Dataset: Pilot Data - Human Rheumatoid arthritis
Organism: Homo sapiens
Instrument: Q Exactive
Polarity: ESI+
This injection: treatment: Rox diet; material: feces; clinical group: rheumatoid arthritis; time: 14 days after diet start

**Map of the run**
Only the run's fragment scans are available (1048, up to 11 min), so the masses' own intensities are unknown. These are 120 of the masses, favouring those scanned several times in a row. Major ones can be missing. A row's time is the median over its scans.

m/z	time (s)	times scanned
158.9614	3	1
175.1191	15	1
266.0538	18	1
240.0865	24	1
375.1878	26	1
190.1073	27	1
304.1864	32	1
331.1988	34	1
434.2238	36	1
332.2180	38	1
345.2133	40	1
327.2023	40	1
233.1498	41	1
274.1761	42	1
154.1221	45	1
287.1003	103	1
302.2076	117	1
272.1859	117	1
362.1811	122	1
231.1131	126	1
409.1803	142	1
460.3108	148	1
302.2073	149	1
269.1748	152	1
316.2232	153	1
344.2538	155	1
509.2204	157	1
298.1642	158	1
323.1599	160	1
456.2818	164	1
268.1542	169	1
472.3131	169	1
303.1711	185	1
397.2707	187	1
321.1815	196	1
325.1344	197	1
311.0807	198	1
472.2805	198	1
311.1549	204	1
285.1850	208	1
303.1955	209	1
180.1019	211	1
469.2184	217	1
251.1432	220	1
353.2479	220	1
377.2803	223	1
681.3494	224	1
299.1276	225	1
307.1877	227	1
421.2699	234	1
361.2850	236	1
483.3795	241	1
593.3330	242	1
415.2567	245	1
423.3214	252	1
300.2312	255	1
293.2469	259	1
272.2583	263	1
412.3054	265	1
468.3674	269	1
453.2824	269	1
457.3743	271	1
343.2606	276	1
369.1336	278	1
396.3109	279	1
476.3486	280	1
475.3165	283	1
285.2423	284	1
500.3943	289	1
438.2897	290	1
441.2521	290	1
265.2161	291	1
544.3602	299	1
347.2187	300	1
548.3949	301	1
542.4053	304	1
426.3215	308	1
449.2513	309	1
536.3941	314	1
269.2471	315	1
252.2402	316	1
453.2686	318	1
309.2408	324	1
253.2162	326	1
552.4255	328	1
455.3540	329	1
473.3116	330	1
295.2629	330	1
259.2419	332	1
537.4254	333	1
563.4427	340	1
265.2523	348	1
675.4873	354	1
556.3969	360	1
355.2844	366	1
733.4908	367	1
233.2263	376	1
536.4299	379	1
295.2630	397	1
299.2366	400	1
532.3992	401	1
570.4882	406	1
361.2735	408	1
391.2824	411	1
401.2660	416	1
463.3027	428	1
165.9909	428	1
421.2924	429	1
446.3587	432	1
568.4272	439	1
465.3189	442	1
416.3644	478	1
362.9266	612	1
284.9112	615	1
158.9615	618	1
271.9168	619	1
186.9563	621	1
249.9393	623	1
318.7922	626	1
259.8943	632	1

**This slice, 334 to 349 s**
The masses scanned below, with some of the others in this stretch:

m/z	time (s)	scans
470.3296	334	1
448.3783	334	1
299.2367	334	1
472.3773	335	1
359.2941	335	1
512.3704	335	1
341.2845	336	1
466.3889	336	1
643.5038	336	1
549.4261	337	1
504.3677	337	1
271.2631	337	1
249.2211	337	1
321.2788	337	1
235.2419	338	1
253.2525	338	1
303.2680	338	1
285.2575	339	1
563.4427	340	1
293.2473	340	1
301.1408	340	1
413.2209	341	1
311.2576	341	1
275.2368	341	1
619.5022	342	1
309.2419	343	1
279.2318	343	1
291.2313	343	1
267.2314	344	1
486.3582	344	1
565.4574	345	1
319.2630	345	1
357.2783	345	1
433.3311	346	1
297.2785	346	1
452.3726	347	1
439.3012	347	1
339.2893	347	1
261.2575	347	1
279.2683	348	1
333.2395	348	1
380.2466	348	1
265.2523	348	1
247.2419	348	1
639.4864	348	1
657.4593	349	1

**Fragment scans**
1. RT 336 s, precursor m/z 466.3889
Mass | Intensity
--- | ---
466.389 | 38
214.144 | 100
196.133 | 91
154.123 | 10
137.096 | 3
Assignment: Ion formula probably C28H52NO4+.
Fragment ions: 154.123 C9H16NO+ | 196.133 C11H18NO2+ | 214.144 C11H20NO3+ | 466.389 C28H52NO4+ (precursor)

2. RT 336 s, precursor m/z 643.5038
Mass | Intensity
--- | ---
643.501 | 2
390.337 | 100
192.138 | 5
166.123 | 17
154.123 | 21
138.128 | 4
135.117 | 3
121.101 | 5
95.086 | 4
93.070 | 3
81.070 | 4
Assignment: Ion formula probably C39H67N2O5+.
Fragment ions: 121.101 C9H13+ | 154.123 C9H16NO+ | 166.123 C10H16NO+ | 192.138 C12H18NO+ | 390.337 C25H44NO2+ | 643.501 C39H67N2O5+ (precursor)

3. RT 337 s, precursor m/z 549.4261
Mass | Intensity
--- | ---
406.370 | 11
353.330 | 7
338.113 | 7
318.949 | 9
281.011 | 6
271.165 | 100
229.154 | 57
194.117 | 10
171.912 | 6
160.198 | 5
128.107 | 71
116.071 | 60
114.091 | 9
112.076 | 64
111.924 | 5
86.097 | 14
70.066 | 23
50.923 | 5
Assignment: Ion formula probably C32H57N2O5+.
Fragment ions: 70.066 C4H8N+ | 86.097 C5H12N+ | 112.076 C6H10NO+ | 114.091 C6H12NO+ | 116.071 C5H10NO2+ | 128.107 C7H14NO+ | 194.117 C11H16NO2+ | 229.154 C11H21N2O3+ | 271.165 C13H23N2O4+ | 406.370 C26H48NO2+

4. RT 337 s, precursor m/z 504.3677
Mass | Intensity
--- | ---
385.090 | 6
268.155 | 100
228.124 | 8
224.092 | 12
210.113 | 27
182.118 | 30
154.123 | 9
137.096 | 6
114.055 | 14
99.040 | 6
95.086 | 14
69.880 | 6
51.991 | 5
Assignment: The ion is best explained as C30H50NO5+.
Fragment ions: 95.086 C7H11+ | 114.055 C5H8NO2+ | 137.096 C9H13O+ | 154.123 C9H16NO+ | 182.118 C10H16NO2+ | 210.113 C11H16NO3+ | 224.092 C11H14NO4+ | 268.155 C14H22NO4+

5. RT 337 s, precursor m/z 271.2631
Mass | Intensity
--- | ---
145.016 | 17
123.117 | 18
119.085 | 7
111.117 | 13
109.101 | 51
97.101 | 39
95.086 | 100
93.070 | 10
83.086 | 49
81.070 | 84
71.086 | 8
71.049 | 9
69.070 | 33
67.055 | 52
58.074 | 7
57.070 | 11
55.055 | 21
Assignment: Likely formula C17H34O2 ([M+H]+, ion C17H35O2+). Class: Fatty Acyls.
Fragment ions: 55.055 C4H7+ | 57.070 C4H9+ | 67.055 C5H7+ | 69.070 C5H9+ | 71.049 C4H7O+ | 71.086 C5H11+ | 81.070 C6H9+ | 83.086 C6H11+ | 93.070 C7H9+ | 95.086 C7H11+ | 97.101 C7H13+ | 109.101 C8H13+ | 111.117 C8H15+ | 123.117 C9H15+

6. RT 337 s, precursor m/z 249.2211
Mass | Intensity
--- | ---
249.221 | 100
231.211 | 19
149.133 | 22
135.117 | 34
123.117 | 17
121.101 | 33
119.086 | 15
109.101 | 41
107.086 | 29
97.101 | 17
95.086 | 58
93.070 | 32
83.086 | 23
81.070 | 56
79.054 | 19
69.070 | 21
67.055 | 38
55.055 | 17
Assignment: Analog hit: FA 18:2 | [M+H-H2O]+ | delta -14.0157 | -CH2. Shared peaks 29, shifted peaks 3. That gives C17H29O+. The formula is firmer than the structure.
Fragment ions: 55.055 C4H7+ | 67.055 C5H7+ | 69.070 C5H9+ | 79.054 C6H7+ | 81.070 C6H9+ | 83.086 C6H11+ | 93.070 C7H9+ | 95.086 C7H11+ | 97.101 C7H13+ | 107.086 C8H11+ | 109.101 C8H13+ | 119.086 C9H11+ | 121.101 C9H13+ | 123.117 C9H15+ | 135.117 C10H15+ | 149.133 C11H17+ | 249.221 C17H29O+ (precursor)

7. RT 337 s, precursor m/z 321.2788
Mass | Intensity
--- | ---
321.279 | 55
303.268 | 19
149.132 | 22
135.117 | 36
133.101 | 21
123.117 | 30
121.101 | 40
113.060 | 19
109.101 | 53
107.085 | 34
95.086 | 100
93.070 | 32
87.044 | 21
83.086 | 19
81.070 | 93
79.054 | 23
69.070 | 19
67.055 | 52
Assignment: The ion is C21H37O2+.
Fragment ions: 67.055 C5H7+ | 69.070 C5H9+ | 79.054 C6H7+ | 81.070 C6H9+ | 83.086 C6H11+ | 87.044 C4H7O2+ | 93.070 C7H9+ | 95.086 C7H11+ | 107.085 C8H11+ | 109.101 C8H13+ | 113.060 C6H9O2+ | 121.101 C9H13+ | 123.117 C9H15+ | 133.101 C10H13+ | 135.117 C10H15+ | 149.132 C11H17+ | 303.268 C21H35O+ | 321.279 C21H37O2+ (precursor)

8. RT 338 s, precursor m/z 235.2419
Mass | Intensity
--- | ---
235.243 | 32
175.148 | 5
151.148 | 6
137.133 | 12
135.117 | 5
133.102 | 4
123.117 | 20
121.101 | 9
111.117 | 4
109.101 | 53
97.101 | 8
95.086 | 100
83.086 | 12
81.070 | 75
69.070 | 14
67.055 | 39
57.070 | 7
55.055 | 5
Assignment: Comes out with scan 5, and the two masses fit one molecule, C17H34O2, as [M+H]+ there and [M+H-2H2O]+ here. The ion is then C17H31+.
Candidates, with the chance of each: heptadeca-8,10-dien-7-ol, CCCCCCC=CC=CC(O)CCCCCC as [M+H-H2O]+: 0.14 | heptadeca-9,11-dien-8-ol, CCCCCC=CC=CC(O)CCCCCCC as [M+H-H2O]+: 0.14 | heptadeca-7,9-dien-6-ol, CCCCCCCC=CC=CC(O)CCCCC as [M+H-H2O]+: 0.13 | 3Z,6Z,9Z-Heptadecatriene, CCC=CCC=CCC=CCCCCCCC as [M+H]+: 0.08 | other: 0.51
Fragment ions: 55.055 C4H7+ | 57.070 C4H9+ | 67.055 C5H7+ | 69.070 C5H9+ | 81.070 C6H9+ | 83.086 C6H11+ | 95.086 C7H11+ | 97.101 C7H13+ | 109.101 C8H13+ | 121.101 C9H13+ | 123.117 C9H15+ | 135.117 C10H15+ | 137.133 C10H17+ | 151.148 C11H19+ | 235.243 C17H31+ (precursor)

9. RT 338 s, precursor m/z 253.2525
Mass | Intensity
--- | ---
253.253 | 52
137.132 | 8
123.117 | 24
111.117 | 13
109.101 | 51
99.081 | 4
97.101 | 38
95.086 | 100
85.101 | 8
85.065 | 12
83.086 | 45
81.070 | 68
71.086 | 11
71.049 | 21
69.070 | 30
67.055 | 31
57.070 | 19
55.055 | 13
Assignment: Comes out with scan 5, and the two masses fit one molecule, C17H34O2, as [M+H]+ there and [M+H-H2O]+ here. So this ion is probably C17H33O+.
Fragment ions: 55.055 C4H7+ | 57.070 C4H9+ | 67.055 C5H7+ | 69.070 C5H9+ | 71.049 C4H7O+ | 71.086 C5H11+ | 81.070 C6H9+ | 83.086 C6H11+ | 85.065 C5H9O+ | 85.101 C6H13+ | 95.086 C7H11+ | 97.101 C7H13+ | 109.101 C8H13+ | 111.117 C8H15+ | 123.117 C9H15+ | 137.132 C10H17+ | 253.253 C17H33O+ (precursor)

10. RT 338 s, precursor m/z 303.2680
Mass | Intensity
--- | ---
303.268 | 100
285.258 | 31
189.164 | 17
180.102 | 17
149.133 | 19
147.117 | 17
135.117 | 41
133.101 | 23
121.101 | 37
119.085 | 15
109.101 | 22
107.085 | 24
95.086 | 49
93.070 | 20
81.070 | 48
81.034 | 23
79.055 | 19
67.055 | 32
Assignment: The ion is C21H35O+.
Fragment ions: 67.055 C5H7+ | 79.055 C6H7+ | 81.034 C5H5O+ | 81.070 C6H9+ | 93.070 C7H9+ | 95.086 C7H11+ | 107.085 C8H11+ | 109.101 C8H13+ | 119.085 C9H11+ | 121.101 C9H13+ | 133.101 C10H13+ | 135.117 C10H15+ | 147.117 C11H15+ | 149.133 C11H17+ | 189.164 C14H21+ | 285.258 C21H33+ | 303.268 C21H35O+ (precursor)

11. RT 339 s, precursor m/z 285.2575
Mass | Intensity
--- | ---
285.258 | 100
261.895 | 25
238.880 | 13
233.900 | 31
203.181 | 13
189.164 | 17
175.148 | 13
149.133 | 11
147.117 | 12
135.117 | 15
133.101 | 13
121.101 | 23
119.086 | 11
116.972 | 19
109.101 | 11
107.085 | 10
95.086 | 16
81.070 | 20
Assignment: The ion is C21H33+.
Fragment ions: 81.070 C6H9+ | 95.086 C7H11+ | 107.085 C8H11+ | 109.101 C8H13+ | 119.086 C9H11+ | 121.101 C9H13+ | 133.101 C10H13+ | 135.117 C10H15+ | 147.117 C11H15+ | 149.133 C11H17+ | 175.148 C13H19+ | 189.164 C14H21+ | 285.258 C21H33+ (precursor)

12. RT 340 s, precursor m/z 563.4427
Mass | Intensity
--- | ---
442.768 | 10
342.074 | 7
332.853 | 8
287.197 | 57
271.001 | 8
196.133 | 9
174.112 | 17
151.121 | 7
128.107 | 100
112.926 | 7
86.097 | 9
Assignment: Small ions: 174.112 C8H16NO3+, 128.107 C7H14NO+, 86.097 C5H12N+. Tentative formulas, best first: C33H59N2O5+ 0.18. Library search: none.

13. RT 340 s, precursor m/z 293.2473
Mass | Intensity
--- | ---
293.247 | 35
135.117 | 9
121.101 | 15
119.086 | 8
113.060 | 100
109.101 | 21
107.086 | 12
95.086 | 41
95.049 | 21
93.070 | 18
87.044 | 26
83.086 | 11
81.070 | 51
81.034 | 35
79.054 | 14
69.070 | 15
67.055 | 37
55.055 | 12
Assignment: The ion is C19H33O2+.
Candidates for C19H32O2 [M+H]+, with the chance of each: 1-hydroxynonadeca-2,5,10-trien-4-one, CCCCCCCCC=CCCCC=CC(=O)C=CCO: 0.08 | other: 0.92
Fragment ions: 55.055 C4H7+ | 67.055 C5H7+ | 69.070 C5H9+ | 79.054 C6H7+ | 81.034 C5H5O+ | 81.070 C6H9+ | 83.086 C6H11+ | 87.044 C4H7O2+ | 93.070 C7H9+ | 95.049 C6H7O+ | 95.086 C7H11+ | 107.086 C8H11+ | 109.101 C8H13+ | 113.060 C6H9O2+ | 119.086 C9H11+ | 121.101 C9H13+ | 135.117 C10H15+ | 293.247 C19H33O2+ (precursor)

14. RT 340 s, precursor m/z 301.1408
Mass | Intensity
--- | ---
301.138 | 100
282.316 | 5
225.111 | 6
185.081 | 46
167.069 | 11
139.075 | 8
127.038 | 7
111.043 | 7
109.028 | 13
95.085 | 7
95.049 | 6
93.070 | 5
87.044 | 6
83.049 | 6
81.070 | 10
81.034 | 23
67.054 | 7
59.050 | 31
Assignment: Small ions: 109.028 C6H5O2+, 95.085 C7H11+, 95.049 C6H7O+, 93.070 C7H9+, 87.044 C4H7O2+, 83.049 C5H7O+, 81.070 C6H9+, 81.034 C5H5O+, 67.054 C5H7+, 59.050 C3H7O+. Tentative formulas, best first: C11H26O7P+ 0.33. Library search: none.

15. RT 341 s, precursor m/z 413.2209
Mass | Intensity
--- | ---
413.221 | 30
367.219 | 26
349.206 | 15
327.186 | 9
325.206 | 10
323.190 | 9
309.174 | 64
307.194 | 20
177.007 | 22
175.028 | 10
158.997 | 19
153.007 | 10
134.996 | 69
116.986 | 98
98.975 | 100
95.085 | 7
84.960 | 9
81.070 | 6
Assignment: Mass differences fit CH2O2 + H2O to 349.206. Small ions: 95.085 C7H11+, 81.070 C6H9+. No confident formula. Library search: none.

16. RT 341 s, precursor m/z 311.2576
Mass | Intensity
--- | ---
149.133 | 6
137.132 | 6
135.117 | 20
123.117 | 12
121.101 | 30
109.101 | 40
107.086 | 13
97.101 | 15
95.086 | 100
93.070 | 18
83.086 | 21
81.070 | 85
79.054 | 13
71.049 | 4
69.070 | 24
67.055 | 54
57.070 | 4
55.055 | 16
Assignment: The ion is C19H35O3+. Class: Fatty Acyls.
Fragment ions: 55.055 C4H7+ | 57.070 C4H9+ | 67.055 C5H7+ | 69.070 C5H9+ | 71.049 C4H7O+ | 79.054 C6H7+ | 81.070 C6H9+ | 83.086 C6H11+ | 93.070 C7H9+ | 95.086 C7H11+ | 97.101 C7H13+ | 107.086 C8H11+ | 109.101 C8H13+ | 121.101 C9H13+ | 123.117 C9H15+ | 135.117 C10H15+ | 137.132 C10H17+ | 149.133 C11H17+

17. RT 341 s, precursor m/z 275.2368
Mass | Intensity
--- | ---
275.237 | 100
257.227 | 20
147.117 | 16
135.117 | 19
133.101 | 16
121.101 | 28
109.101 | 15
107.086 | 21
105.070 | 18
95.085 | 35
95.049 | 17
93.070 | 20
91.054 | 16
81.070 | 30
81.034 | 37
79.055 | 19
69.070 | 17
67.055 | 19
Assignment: The ion is C19H31O+.
Fragment ions: 67.055 C5H7+ | 69.070 C5H9+ | 79.055 C6H7+ | 81.034 C5H5O+ | 81.070 C6H9+ | 91.054 C7H7+ | 93.070 C7H9+ | 95.049 C6H7O+ | 95.085 C7H11+ | 105.070 C8H9+ | 107.086 C8H11+ | 109.101 C8H13+ | 121.101 C9H13+ | 133.101 C10H13+ | 135.117 C10H15+ | 147.117 C11H15+ | 257.227 C19H29+ | 275.237 C19H31O+ (precursor)

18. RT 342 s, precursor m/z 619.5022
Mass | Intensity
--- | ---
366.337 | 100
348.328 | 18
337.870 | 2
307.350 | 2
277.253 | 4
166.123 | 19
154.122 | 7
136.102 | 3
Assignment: Small ions: 166.123 C10H16NO+, 154.122 C9H16NO+. No confident formula. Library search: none.

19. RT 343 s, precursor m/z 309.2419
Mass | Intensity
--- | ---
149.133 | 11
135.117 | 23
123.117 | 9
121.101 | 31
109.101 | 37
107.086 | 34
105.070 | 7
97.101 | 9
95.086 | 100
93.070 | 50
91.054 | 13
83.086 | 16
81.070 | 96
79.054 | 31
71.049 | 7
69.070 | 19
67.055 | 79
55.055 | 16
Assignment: The ion is C19H33O3+.
Fragment ions: 55.055 C4H7+ | 67.055 C5H7+ | 69.070 C5H9+ | 71.049 C4H7O+ | 79.054 C6H7+ | 81.070 C6H9+ | 83.086 C6H11+ | 91.054 C7H7+ | 93.070 C7H9+ | 95.086 C7H11+ | 97.101 C7H13+ | 105.070 C8H9+ | 107.086 C8H11+ | 109.101 C8H13+ | 121.101 C9H13+ | 123.117 C9H15+ | 135.117 C10H15+ | 149.133 C11H17+

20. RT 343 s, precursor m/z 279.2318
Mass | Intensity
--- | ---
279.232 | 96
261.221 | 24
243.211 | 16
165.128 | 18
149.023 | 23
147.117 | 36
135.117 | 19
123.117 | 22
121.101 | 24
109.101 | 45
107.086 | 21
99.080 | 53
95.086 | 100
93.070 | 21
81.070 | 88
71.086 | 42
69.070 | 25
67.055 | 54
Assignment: The ion is C18H31O2+. Class: Fatty Acyls.
Fragment ions: 67.055 C5H7+ | 69.070 C5H9+ | 71.086 C5H11+ | 81.070 C6H9+ | 93.070 C7H9+ | 95.086 C7H11+ | 99.080 C6H11O+ | 107.086 C8H11+ | 109.101 C8H13+ | 121.101 C9H13+ | 123.117 C9H15+ | 135.117 C10H15+ | 147.117 C11H15+ | 165.128 C11H17O+ | 243.211 C18H27+ | 261.221 C18H29O+ | 279.232 C18H31O2+ (precursor)

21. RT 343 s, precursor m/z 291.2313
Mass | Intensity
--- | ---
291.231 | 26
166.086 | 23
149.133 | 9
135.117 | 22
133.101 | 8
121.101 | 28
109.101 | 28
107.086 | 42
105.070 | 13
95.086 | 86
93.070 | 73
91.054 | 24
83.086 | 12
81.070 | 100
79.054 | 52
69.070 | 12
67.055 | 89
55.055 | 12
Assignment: The ion is C19H31O2+.
Fragment ions: 55.055 C4H7+ | 67.055 C5H7+ | 69.070 C5H9+ | 79.054 C6H7+ | 81.070 C6H9+ | 83.086 C6H11+ | 91.054 C7H7+ | 93.070 C7H9+ | 95.086 C7H11+ | 105.070 C8H9+ | 107.086 C8H11+ | 109.101 C8H13+ | 121.101 C9H13+ | 133.101 C10H13+ | 135.117 C10H15+ | 149.133 C11H17+ | 291.231 C19H31O2+ (precursor)

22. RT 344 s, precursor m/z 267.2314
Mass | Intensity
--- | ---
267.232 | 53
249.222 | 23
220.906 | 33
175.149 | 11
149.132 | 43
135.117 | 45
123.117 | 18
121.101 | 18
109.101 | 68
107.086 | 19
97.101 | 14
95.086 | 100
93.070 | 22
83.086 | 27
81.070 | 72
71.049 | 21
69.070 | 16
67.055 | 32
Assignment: The ion is C17H31O2+.
Fragment ions: 67.055 C5H7+ | 69.070 C5H9+ | 71.049 C4H7O+ | 81.070 C6H9+ | 83.086 C6H11+ | 93.070 C7H9+ | 95.086 C7H11+ | 97.101 C7H13+ | 107.086 C8H11+ | 109.101 C8H13+ | 121.101 C9H13+ | 123.117 C9H15+ | 135.117 C10H15+ | 149.132 C11H17+ | 249.222 C17H29O+ | 267.232 C17H31O2+ (precursor)

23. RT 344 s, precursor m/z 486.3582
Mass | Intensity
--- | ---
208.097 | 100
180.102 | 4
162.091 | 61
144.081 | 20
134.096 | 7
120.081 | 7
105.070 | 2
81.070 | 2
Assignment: Ion formula probably C30H48NO4+.
Fragment ions: 120.081 C8H10N+ | 134.096 C9H12N+ | 144.081 C10H10N+ | 162.091 C10H12NO+ | 180.102 C10H14NO2+ | 208.097 C11H14NO3+

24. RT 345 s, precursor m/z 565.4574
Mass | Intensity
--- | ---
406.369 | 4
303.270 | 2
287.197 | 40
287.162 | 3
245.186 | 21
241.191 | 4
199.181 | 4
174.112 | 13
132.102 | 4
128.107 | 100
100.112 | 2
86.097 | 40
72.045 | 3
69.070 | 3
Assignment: Tentative formulas, best first: C33H61N2O5+ 0.86. Assuming C33H61N2O5+: fragments: 287.197 C14H27N2O4+, 245.186 C12H25N2O3+, 241.191 C13H25N2O2+, 174.112 C8H16NO3+, 128.107 C7H14NO+, 86.097 C5H12N+. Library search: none.

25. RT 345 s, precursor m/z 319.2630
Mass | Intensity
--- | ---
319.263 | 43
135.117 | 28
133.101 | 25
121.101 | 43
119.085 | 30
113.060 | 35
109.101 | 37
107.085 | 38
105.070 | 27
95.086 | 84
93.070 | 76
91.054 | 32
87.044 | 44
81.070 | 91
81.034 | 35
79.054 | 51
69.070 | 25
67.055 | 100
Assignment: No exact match. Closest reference: FA 18:4 ([M+H]+ 277.2162), shifted by +42.0470 (+C3H6). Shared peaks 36, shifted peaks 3. Formula C21H34O2, [M+H]+. Reads as C3H6 more (longer chain). The scaffold is a hypothesis.
Fragment ions: 67.055 C5H7+ | 69.070 C5H9+ | 79.054 C6H7+ | 81.034 C5H5O+ | 81.070 C6H9+ | 91.054 C7H7+ | 93.070 C7H9+ | 95.086 C7H11+ | 105.070 C8H9+ | 107.085 C8H11+ | 109.101 C8H13+ | 119.085 C9H11+ | 121.101 C9H13+ | 133.101 C10H13+ | 135.117 C10H15+ | 319.263 C21H35O2+ (precursor)

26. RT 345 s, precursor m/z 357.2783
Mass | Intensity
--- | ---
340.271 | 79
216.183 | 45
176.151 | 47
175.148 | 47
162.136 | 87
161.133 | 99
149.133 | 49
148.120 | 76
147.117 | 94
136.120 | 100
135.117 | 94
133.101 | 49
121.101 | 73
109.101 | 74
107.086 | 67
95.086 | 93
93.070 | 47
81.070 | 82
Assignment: The ion is C24H37O2+.
Fragment ions: 81.070 C6H9+ | 93.070 C7H9+ | 95.086 C7H11+ | 107.086 C8H11+ | 109.101 C8H13+ | 121.101 C9H13+ | 133.101 C10H13+ | 135.117 C10H15+ | 147.117 C11H15+ | 149.133 C11H17+ | 161.133 C12H17+ | 175.148 C13H19+

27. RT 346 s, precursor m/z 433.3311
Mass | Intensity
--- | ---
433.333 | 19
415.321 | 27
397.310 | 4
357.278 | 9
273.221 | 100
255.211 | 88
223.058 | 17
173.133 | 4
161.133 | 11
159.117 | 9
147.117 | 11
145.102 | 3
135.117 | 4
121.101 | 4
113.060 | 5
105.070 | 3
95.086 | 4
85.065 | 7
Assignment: Tentatively Barbourgenin, CC1C2C(CC3C4CCC5CC(O)CCC5(C)C4CCC32C)OC12CCC(CO)CO2 or a related isomer (C27H44O4, [M+H]+).
Candidates for C27H44O4 [M+H]+, with the chance of each: Barbourgenin, CC1C2C(CC3C4CCC5CC(O)CCC5(C)C4CCC32C)OC12CCC(CO)CO2: 0.05 | CC1C2C(CC3C4CCC5CC(O)CCC5(C)C4CCC32C)OC12CCC(C)(O)CO2: 0.05 | CC1COC2(OC3CC4C5CCC6CC(O)CCC6(C)C5CCC4(C)C3C2C)C(O)C1: 0.04 | CC1COC(C2(O)OC3CC4C5CCC6CC(O)CCC6(C)C5CCC4(C)C3C2C)C1: 0.03 | other: 0.83
Fragment ions: 85.065 C5H9O+ | 95.086 C7H11+ | 113.060 C6H9O2+ | 135.117 C10H15+ | 147.117 C11H15+ | 159.117 C12H15+ | 161.133 C12H17+ | 173.133 C13H17+ | 255.211 C19H27+ | 273.221 C19H29O+ | 357.278 C24H37O2+ | 415.321 C27H43O3+ | 433.333 C27H45O4+ (precursor)

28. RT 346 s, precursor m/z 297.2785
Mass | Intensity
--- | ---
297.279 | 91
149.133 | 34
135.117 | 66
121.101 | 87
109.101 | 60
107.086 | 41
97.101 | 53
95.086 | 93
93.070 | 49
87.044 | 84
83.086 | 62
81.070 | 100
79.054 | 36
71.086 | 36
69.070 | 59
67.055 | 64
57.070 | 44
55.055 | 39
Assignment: Likely formula C19H36O2 ([M+H]+, ion C19H37O2+).
Fragment ions: 55.055 C4H7+ | 57.070 C4H9+ | 67.055 C5H7+ | 69.070 C5H9+ | 71.086 C5H11+ | 79.054 C6H7+ | 81.070 C6H9+ | 83.086 C6H11+ | 87.044 C4H7O2+ | 93.070 C7H9+ | 95.086 C7H11+ | 97.101 C7H13+ | 107.086 C8H11+ | 109.101 C8H13+ | 121.101 C9H13+ | 135.117 C10H15+ | 149.133 C11H17+ | 297.279 C19H37O2+ (precursor)

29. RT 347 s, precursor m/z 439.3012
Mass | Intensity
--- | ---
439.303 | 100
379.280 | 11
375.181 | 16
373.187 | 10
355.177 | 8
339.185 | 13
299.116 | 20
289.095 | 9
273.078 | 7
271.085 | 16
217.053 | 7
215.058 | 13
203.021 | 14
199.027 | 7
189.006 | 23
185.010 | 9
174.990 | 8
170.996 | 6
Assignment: Mass differences fit C2H4O2 to 379.280. No confident formula. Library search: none.

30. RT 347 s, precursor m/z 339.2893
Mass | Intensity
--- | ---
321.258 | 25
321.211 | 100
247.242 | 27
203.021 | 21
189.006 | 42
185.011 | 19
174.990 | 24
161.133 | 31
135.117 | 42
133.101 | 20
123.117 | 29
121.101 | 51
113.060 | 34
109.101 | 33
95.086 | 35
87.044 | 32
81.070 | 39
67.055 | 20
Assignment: Ion formula probably C21H39O3+.
Fragment ions: 67.055 C5H7+ | 81.070 C6H9+ | 87.044 C4H7O2+ | 95.086 C7H11+ | 109.101 C8H13+ | 113.060 C6H9O2+ | 121.101 C9H13+ | 123.117 C9H15+ | 133.101 C10H13+ | 135.117 C10H15+ | 161.133 C12H17+ | 247.242 C18H31+

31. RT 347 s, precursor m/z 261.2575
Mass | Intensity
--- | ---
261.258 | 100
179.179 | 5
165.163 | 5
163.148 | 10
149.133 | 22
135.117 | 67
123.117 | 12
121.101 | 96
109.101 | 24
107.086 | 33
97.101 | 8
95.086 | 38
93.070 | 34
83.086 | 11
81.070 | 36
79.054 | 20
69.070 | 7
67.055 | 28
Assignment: Appears at about the same time as scan 28, and together they fit one molecule, C19H36O2, as [M+H]+ there and [M+H-2H2O]+ here. The ion is then C19H33+.
Fragment ions: 67.055 C5H7+ | 69.070 C5H9+ | 79.054 C6H7+ | 81.070 C6H9+ | 83.086 C6H11+ | 93.070 C7H9+ | 95.086 C7H11+ | 97.101 C7H13+ | 107.086 C8H11+ | 109.101 C8H13+ | 121.101 C9H13+ | 123.117 C9H15+ | 135.117 C10H15+ | 149.133 C11H17+ | 163.148 C12H19+ | 165.163 C12H21+ | 179.179 C13H23+ | 261.258 C19H33+ (precursor)

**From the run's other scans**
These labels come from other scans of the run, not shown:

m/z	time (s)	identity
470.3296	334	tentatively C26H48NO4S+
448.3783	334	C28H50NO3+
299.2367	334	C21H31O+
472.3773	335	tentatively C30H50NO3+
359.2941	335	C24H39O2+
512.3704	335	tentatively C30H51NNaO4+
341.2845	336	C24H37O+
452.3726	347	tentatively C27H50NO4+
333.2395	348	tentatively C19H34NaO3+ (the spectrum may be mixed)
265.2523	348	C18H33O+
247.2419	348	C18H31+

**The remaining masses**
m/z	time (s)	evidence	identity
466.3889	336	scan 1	tentatively C28H52NO4+
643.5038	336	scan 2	tentatively C39H67N2O5+
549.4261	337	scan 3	tentatively C32H57N2O5+
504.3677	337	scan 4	C30H50NO5+
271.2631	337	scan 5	probably C17H34O2 [M+H]+
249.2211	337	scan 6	C17H29O+
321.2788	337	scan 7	C21H37O2+
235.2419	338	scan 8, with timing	probably [M+H-2H2O]+ of the molecule that gives 271.2631 (C17H34O2)
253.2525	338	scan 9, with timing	probably [M+H-H2O]+ of the molecule that gives 271.2631 (C17H34O2)
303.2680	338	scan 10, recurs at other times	C21H35O+ (perhaps background, or a peak's tail)
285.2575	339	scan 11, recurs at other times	C21H33+ (perhaps background, or a peak's tail)
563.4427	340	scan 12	no label
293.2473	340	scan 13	C19H33O2+
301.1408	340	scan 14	no label
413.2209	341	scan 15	no label
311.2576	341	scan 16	C19H35O3+
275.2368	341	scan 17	C19H31O+
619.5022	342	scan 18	no label
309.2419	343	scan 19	C19H33O3+
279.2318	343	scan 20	C18H31O2+
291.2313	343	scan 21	C19H31O2+
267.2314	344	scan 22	C17H31O2+
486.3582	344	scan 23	tentatively C30H48NO4+
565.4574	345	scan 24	no label
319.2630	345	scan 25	probably C21H34O2 [M+H]+
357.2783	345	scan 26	C24H37O2+
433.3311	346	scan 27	tentatively Barbourgenin or an isomer, C27H44O4 [M+H]+
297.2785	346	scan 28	probably C19H36O2 [M+H]+
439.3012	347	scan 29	no label
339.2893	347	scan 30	tentatively C21H39O3+
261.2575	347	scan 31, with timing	probably [M+H-2H2O]+ of the molecule that gives 297.2785 (C19H36O2)
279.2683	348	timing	probably [M+H-H2O]+ of the molecule that gives 297.2785 (C19H36O2)
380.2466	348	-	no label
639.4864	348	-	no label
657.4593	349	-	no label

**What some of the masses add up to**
- At 337 s, 3 masses probably come from one molecule, C17H34O2: 271.2631 [M+H]+, 253.2525 [M+H-H2O]+ and 235.2419 [M+H-2H2O]+.
- At 346 s, 3 masses probably come from one molecule, C19H36O2: 297.2785 [M+H]+, 279.2683 [M+H-H2O]+ and 261.2575 [M+H-2H2O]+.